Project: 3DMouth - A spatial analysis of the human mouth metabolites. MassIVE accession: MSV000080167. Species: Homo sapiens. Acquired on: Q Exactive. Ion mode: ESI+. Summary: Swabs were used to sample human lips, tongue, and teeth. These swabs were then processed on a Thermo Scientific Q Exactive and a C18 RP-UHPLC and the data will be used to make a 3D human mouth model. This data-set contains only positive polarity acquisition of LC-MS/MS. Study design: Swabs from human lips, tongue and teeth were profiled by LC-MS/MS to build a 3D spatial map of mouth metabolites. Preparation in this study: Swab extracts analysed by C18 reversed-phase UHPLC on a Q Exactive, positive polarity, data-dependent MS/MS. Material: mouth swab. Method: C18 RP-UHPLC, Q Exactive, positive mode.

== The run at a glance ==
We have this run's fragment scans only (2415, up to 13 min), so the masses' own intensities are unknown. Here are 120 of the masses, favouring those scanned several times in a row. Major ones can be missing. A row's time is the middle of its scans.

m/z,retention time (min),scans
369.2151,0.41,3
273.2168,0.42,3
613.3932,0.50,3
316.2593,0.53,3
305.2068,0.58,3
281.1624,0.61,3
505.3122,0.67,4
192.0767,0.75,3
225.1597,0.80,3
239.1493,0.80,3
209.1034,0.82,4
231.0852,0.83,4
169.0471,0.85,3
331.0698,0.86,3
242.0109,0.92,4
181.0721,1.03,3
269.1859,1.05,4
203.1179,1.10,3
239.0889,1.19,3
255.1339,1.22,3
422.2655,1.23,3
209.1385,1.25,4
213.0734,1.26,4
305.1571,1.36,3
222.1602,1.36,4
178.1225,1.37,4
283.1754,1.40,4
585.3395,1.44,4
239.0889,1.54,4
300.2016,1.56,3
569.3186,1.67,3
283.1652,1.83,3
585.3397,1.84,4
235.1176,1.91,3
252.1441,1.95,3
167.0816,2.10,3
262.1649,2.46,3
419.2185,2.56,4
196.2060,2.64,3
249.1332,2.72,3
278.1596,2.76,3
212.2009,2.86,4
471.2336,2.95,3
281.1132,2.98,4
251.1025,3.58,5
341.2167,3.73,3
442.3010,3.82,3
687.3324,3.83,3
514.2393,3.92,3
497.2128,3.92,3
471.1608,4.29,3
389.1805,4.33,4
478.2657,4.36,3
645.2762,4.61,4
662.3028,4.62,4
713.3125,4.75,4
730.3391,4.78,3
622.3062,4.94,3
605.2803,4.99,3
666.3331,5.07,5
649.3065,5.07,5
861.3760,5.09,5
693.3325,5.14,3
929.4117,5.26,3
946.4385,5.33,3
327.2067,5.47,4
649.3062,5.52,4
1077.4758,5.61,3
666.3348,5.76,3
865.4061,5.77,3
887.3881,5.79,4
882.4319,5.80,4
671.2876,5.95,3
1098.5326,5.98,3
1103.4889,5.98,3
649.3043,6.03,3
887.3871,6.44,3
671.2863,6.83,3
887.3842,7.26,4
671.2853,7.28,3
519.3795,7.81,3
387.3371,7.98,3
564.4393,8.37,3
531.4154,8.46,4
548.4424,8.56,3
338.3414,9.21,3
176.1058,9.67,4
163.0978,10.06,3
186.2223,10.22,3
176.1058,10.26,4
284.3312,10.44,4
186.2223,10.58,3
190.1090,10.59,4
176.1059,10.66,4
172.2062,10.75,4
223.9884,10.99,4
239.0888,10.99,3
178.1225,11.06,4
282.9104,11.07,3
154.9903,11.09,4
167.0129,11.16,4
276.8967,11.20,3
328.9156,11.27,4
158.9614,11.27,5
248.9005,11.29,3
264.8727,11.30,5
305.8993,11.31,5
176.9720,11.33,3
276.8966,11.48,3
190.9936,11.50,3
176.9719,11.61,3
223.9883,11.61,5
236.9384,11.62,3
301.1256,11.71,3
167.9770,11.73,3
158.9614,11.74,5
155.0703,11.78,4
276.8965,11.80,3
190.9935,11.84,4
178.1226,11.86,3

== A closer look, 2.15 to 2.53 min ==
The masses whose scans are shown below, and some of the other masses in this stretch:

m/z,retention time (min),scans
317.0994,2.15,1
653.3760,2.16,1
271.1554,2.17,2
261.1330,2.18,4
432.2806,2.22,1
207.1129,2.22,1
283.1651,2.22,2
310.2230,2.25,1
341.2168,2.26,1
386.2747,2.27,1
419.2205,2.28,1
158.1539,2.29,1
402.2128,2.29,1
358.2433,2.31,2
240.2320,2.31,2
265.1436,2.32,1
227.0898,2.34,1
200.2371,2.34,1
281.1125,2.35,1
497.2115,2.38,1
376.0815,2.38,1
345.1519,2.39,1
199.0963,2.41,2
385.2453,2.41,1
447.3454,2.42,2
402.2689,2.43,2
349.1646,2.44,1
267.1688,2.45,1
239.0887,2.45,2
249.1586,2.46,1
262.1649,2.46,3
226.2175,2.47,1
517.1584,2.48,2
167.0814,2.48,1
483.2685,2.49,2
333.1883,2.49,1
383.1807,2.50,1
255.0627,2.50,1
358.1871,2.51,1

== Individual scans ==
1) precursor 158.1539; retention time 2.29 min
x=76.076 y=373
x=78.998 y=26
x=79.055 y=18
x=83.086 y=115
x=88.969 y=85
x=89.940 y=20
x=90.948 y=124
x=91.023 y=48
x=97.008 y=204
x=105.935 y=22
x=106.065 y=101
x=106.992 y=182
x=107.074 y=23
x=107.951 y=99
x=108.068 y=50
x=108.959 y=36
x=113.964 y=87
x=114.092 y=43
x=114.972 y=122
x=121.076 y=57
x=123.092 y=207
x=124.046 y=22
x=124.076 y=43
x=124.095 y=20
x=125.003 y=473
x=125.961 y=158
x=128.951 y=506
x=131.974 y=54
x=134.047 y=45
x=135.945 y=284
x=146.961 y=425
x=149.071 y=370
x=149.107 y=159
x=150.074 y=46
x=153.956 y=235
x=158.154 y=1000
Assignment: Likely formula C9H19NO ([M+H]+, ion C9H20NO+). Much of the strong signal is not assigned to this ion.

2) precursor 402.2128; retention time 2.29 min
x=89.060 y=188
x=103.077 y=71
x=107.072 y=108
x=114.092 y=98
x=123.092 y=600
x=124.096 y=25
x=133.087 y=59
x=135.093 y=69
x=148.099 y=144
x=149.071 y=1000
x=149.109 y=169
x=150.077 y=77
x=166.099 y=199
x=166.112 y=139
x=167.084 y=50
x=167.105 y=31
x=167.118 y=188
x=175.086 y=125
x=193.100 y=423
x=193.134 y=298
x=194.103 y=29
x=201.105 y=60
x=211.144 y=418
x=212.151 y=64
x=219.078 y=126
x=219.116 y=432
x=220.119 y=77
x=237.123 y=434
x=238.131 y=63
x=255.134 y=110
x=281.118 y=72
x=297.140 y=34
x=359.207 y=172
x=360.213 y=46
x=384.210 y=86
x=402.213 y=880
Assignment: Mass differences fit HNCO to 359.207. Low-mass fragments fit 89.060 C4H9O2+. Often a marker: 89.060 (polyethylene glycol unit); isomers are possible.

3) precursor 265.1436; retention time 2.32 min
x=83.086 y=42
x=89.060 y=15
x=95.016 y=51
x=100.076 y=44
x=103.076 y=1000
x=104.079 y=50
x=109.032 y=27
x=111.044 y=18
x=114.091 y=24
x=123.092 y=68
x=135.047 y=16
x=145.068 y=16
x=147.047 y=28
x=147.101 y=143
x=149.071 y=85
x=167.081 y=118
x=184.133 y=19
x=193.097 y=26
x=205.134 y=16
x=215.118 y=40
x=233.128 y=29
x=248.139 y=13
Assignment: Tentative composition C15H21O4+. A better scan would help confirm this. Confidence 0.90.
Assigned peaks:
83.086 C6H11+ loss of C9H10O4
103.076 C5H11O2+ loss of C10H10O2
147.101 C7H15O3+ loss of C8H6O

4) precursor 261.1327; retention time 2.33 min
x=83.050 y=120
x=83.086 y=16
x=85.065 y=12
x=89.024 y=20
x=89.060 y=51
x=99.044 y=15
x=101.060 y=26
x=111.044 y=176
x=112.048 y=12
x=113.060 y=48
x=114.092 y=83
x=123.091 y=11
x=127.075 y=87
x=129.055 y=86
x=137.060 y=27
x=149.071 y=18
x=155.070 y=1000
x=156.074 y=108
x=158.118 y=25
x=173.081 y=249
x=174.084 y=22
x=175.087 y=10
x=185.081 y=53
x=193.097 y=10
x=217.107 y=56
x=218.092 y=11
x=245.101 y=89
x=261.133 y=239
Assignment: Reads as magnesium adduct ion (MgC12H19N3O2+). Confidence 0.65.

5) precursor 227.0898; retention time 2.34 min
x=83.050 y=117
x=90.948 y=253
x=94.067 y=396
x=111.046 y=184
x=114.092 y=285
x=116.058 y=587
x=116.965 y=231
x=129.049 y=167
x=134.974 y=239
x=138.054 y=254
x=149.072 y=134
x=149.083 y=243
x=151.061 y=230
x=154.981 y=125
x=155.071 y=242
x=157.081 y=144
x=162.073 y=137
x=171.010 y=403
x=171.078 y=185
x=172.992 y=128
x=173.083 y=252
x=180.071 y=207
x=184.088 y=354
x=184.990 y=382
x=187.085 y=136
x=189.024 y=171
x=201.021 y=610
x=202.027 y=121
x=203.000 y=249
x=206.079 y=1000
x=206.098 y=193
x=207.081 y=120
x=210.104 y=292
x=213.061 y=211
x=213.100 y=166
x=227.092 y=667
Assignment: Composition C9H16NaO5+; not identified further. Another ion of the same compound would help confirm this. Much of the strong signal is not assigned to this ion.

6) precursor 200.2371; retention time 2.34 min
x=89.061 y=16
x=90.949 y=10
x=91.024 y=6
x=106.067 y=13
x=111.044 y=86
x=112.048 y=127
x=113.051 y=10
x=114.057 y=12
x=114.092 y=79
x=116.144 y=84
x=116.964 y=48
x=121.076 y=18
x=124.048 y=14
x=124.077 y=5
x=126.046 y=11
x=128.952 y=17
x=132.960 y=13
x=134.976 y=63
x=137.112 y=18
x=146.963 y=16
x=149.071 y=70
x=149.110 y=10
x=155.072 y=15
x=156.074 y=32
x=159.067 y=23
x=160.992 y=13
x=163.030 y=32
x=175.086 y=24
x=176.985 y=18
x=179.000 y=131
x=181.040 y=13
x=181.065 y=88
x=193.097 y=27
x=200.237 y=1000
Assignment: Tentative composition C13H30N+.

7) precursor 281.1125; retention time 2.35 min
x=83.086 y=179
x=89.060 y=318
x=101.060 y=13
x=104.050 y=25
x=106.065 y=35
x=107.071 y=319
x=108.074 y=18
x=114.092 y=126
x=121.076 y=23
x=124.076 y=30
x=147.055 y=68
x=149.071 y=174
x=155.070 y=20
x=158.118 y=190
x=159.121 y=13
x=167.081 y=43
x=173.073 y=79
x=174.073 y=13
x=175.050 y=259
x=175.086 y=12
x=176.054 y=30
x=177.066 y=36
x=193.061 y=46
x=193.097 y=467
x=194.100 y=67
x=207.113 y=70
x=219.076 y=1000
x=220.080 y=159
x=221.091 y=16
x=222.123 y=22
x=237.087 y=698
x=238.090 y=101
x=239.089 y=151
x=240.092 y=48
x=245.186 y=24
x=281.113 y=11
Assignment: Mass differences fit C5H8O4 to 149.071. Low-mass fragments fit 89.060 C4H9O2+, 83.086 C6H11+. Often a marker: 89.060 (polyethylene glycol unit); isomers are possible. Tentative formulas, best first: C13H17N2O5+ 0.13.

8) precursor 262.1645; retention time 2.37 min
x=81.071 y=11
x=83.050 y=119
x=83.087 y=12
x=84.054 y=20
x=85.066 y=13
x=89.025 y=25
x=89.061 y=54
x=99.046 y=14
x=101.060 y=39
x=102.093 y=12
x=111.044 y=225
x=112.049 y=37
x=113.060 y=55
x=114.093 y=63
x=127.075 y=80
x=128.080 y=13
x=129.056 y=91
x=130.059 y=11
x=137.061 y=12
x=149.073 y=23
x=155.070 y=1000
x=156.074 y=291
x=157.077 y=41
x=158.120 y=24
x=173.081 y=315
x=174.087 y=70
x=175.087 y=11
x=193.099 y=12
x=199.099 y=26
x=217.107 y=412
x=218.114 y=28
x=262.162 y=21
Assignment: Tentative composition C12H24NO5+. A better scan would help confirm this.

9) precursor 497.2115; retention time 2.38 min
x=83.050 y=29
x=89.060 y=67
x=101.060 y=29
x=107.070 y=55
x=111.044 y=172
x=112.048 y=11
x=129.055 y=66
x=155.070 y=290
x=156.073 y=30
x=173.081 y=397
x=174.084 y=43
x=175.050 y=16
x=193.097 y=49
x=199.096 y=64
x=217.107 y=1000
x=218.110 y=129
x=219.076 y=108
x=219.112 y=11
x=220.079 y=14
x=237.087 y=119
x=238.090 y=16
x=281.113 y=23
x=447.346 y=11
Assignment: Reads as magnesium adduct ion (MgC17H37N4O9S+). Confidence 0.82.

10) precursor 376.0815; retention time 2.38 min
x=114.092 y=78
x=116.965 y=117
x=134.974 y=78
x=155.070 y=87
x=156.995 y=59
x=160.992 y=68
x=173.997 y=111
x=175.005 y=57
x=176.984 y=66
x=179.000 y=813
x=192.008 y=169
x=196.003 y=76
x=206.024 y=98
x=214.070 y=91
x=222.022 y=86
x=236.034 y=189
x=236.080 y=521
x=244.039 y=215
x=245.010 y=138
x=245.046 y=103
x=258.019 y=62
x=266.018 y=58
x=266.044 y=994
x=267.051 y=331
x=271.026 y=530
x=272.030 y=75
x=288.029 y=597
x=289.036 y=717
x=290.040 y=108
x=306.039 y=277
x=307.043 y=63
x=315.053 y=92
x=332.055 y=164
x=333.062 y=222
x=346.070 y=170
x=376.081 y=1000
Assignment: Mass differences fit CH2O to 346.070, C5H8O4 to 244.039. Tentative formulas, best first: C13H18N3O8S+ 0.41.

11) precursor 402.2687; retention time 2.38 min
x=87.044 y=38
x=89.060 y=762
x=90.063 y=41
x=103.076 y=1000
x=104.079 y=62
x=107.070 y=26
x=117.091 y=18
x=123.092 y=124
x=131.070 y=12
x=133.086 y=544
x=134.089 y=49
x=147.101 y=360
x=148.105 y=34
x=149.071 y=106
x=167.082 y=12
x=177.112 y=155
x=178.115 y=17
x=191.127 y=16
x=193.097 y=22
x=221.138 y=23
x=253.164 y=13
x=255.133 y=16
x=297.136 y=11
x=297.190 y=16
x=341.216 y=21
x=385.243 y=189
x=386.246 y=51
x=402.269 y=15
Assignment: [M+NH4]+ of C17H36O9, probably COCCOCCOCCOCCOCCOCCOCCOCCO. Confidence 0.77. Likely class: Organooxygen compounds.
Candidates for C17H36O9 [M+NH4]+, with the chance of each:
COCCOCCOCCOCCOCCOCCOCCOCCO (77%)
other (23%)
Assigned peaks:
89.060 C4H9O2+
103.076 C5H11O2+ (piece *CCOCCOC)
133.086 C6H13O3+
147.101 C7H15O3+ (piece *CCOCCOCCOC)
177.112 C8H17O4+
385.243 C17H37O9+ loss of NH3
402.269 C17H40NO9+ (precursor)

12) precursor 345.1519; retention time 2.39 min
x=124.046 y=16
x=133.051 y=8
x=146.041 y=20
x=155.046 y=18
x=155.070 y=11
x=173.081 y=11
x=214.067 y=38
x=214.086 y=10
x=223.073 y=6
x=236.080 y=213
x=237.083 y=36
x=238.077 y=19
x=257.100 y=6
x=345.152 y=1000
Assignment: Composition C14H26NaO8+; not identified further. Another ion of the same compound would help confirm this.

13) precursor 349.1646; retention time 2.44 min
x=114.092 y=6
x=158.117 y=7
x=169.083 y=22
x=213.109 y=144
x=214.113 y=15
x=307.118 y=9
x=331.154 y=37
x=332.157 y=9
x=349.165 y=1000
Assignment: Mass differences fit H2O to 331.154. Tentative formulas, best first: C14H25N2O8+ 0.12.

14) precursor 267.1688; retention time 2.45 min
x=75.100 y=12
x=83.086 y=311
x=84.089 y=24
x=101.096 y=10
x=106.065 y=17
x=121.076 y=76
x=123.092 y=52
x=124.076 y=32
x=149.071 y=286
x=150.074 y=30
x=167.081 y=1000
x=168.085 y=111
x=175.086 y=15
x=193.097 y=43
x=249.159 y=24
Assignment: Tentative composition C14H23N2O3+. Confidence 0.86.
Assigned peaks:
83.086 C6H11+ loss of C8H12N2O3
121.076 C7H9N2+ loss of C7H14O3
123.092 C7H11N2+ loss of C7H12O3
149.071 C8H9N2O+ loss of C6H14O2
167.081 C8H11N2O2+ loss of C6H12O
193.097 C10H13N2O2+ loss of C4H10O

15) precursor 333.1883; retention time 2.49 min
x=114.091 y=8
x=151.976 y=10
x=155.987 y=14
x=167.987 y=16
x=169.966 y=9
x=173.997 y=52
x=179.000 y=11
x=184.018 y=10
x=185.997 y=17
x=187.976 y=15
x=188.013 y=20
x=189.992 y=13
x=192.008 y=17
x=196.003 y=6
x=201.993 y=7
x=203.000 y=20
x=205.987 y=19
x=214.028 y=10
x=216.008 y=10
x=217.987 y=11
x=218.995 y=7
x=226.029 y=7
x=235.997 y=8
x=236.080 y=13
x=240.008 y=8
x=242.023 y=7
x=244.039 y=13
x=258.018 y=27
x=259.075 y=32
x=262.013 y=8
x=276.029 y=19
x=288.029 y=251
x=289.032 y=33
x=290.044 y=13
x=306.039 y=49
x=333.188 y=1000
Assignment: Composition C14H30NaO7+; not identified further. Another ion of the same compound would help confirm this.

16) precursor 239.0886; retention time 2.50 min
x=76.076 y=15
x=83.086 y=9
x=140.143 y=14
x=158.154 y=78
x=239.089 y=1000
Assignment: Composition C10H16NaO5+; not identified further. Another ion of the same compound would help confirm this.

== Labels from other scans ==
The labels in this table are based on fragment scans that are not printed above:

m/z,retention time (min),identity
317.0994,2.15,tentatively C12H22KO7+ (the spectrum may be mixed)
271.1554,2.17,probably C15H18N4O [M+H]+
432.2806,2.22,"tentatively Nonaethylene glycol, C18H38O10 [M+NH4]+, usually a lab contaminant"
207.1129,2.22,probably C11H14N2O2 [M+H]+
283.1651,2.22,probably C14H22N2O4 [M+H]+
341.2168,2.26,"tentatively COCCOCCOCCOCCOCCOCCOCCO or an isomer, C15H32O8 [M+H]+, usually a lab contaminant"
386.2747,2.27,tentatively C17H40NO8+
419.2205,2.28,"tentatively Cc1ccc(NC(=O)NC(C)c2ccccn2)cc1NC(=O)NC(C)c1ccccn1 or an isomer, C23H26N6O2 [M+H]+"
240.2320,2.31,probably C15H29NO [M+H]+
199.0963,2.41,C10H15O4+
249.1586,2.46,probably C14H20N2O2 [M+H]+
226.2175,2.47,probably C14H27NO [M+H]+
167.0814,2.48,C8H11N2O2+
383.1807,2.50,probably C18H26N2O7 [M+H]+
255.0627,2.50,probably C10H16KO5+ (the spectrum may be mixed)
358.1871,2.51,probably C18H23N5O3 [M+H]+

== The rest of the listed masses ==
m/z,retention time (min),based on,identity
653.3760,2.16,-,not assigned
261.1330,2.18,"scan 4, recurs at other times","probably a magnesium adduct ion (perhaps background, or a peak's tail)"
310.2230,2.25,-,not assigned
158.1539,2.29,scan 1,probably C9H19NO [M+H]+ (the spectrum may be mixed)
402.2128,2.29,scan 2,not assigned
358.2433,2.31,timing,"probably [M+NH4]+ of the molecule that gives 341.2168 (tentatively COCCOCCOCCOCCOCCOCCOCCO or an isomer), usually a lab contaminant"
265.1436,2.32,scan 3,tentatively C15H21O4+
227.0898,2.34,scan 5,probably C9H16NaO5+ (the spectrum may be mixed)
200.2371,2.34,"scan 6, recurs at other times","tentatively C13H30N+ (perhaps background, or a peak's tail)"
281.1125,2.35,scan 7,not assigned
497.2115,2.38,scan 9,probably a magnesium adduct ion
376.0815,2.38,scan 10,not assigned
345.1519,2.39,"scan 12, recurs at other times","probably C14H26NaO8+ (perhaps background, or a peak's tail)"
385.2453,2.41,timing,"probably [M+H]+ of the molecule that gives 402.2689 (likely COCCOCCOCCOCCOCCOCCOCCOCCO), usually a lab contaminant"
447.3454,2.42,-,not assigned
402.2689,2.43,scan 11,"likely COCCOCCOCCOCCOCCOCCOCCOCCO, C17H36O9 [M+NH4]+, usually a lab contaminant"
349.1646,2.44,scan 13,not assigned
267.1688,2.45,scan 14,tentatively C14H23N2O3+
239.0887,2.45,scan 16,probably C10H16NaO5+
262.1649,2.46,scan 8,tentatively C12H24NO5+
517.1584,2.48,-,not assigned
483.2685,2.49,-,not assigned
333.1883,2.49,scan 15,probably C14H30NaO7+

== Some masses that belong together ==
- At 2.26 min, 2 masses probably come from one molecule, tentatively COCCOCCOCCOCCOCCOCCOCCO or an isomer (C15H32O8), usually a lab contaminant: 341.2168 [M+H]+ and 358.2433 [M+NH4]+.
- At 2.43 min, 2 masses probably come from one molecule, likely COCCOCCOCCOCCOCCOCCOCCOCCO (C17H36O9), usually a lab contaminant: 402.2689 [M+NH4]+ and 385.2453 [M+H]+.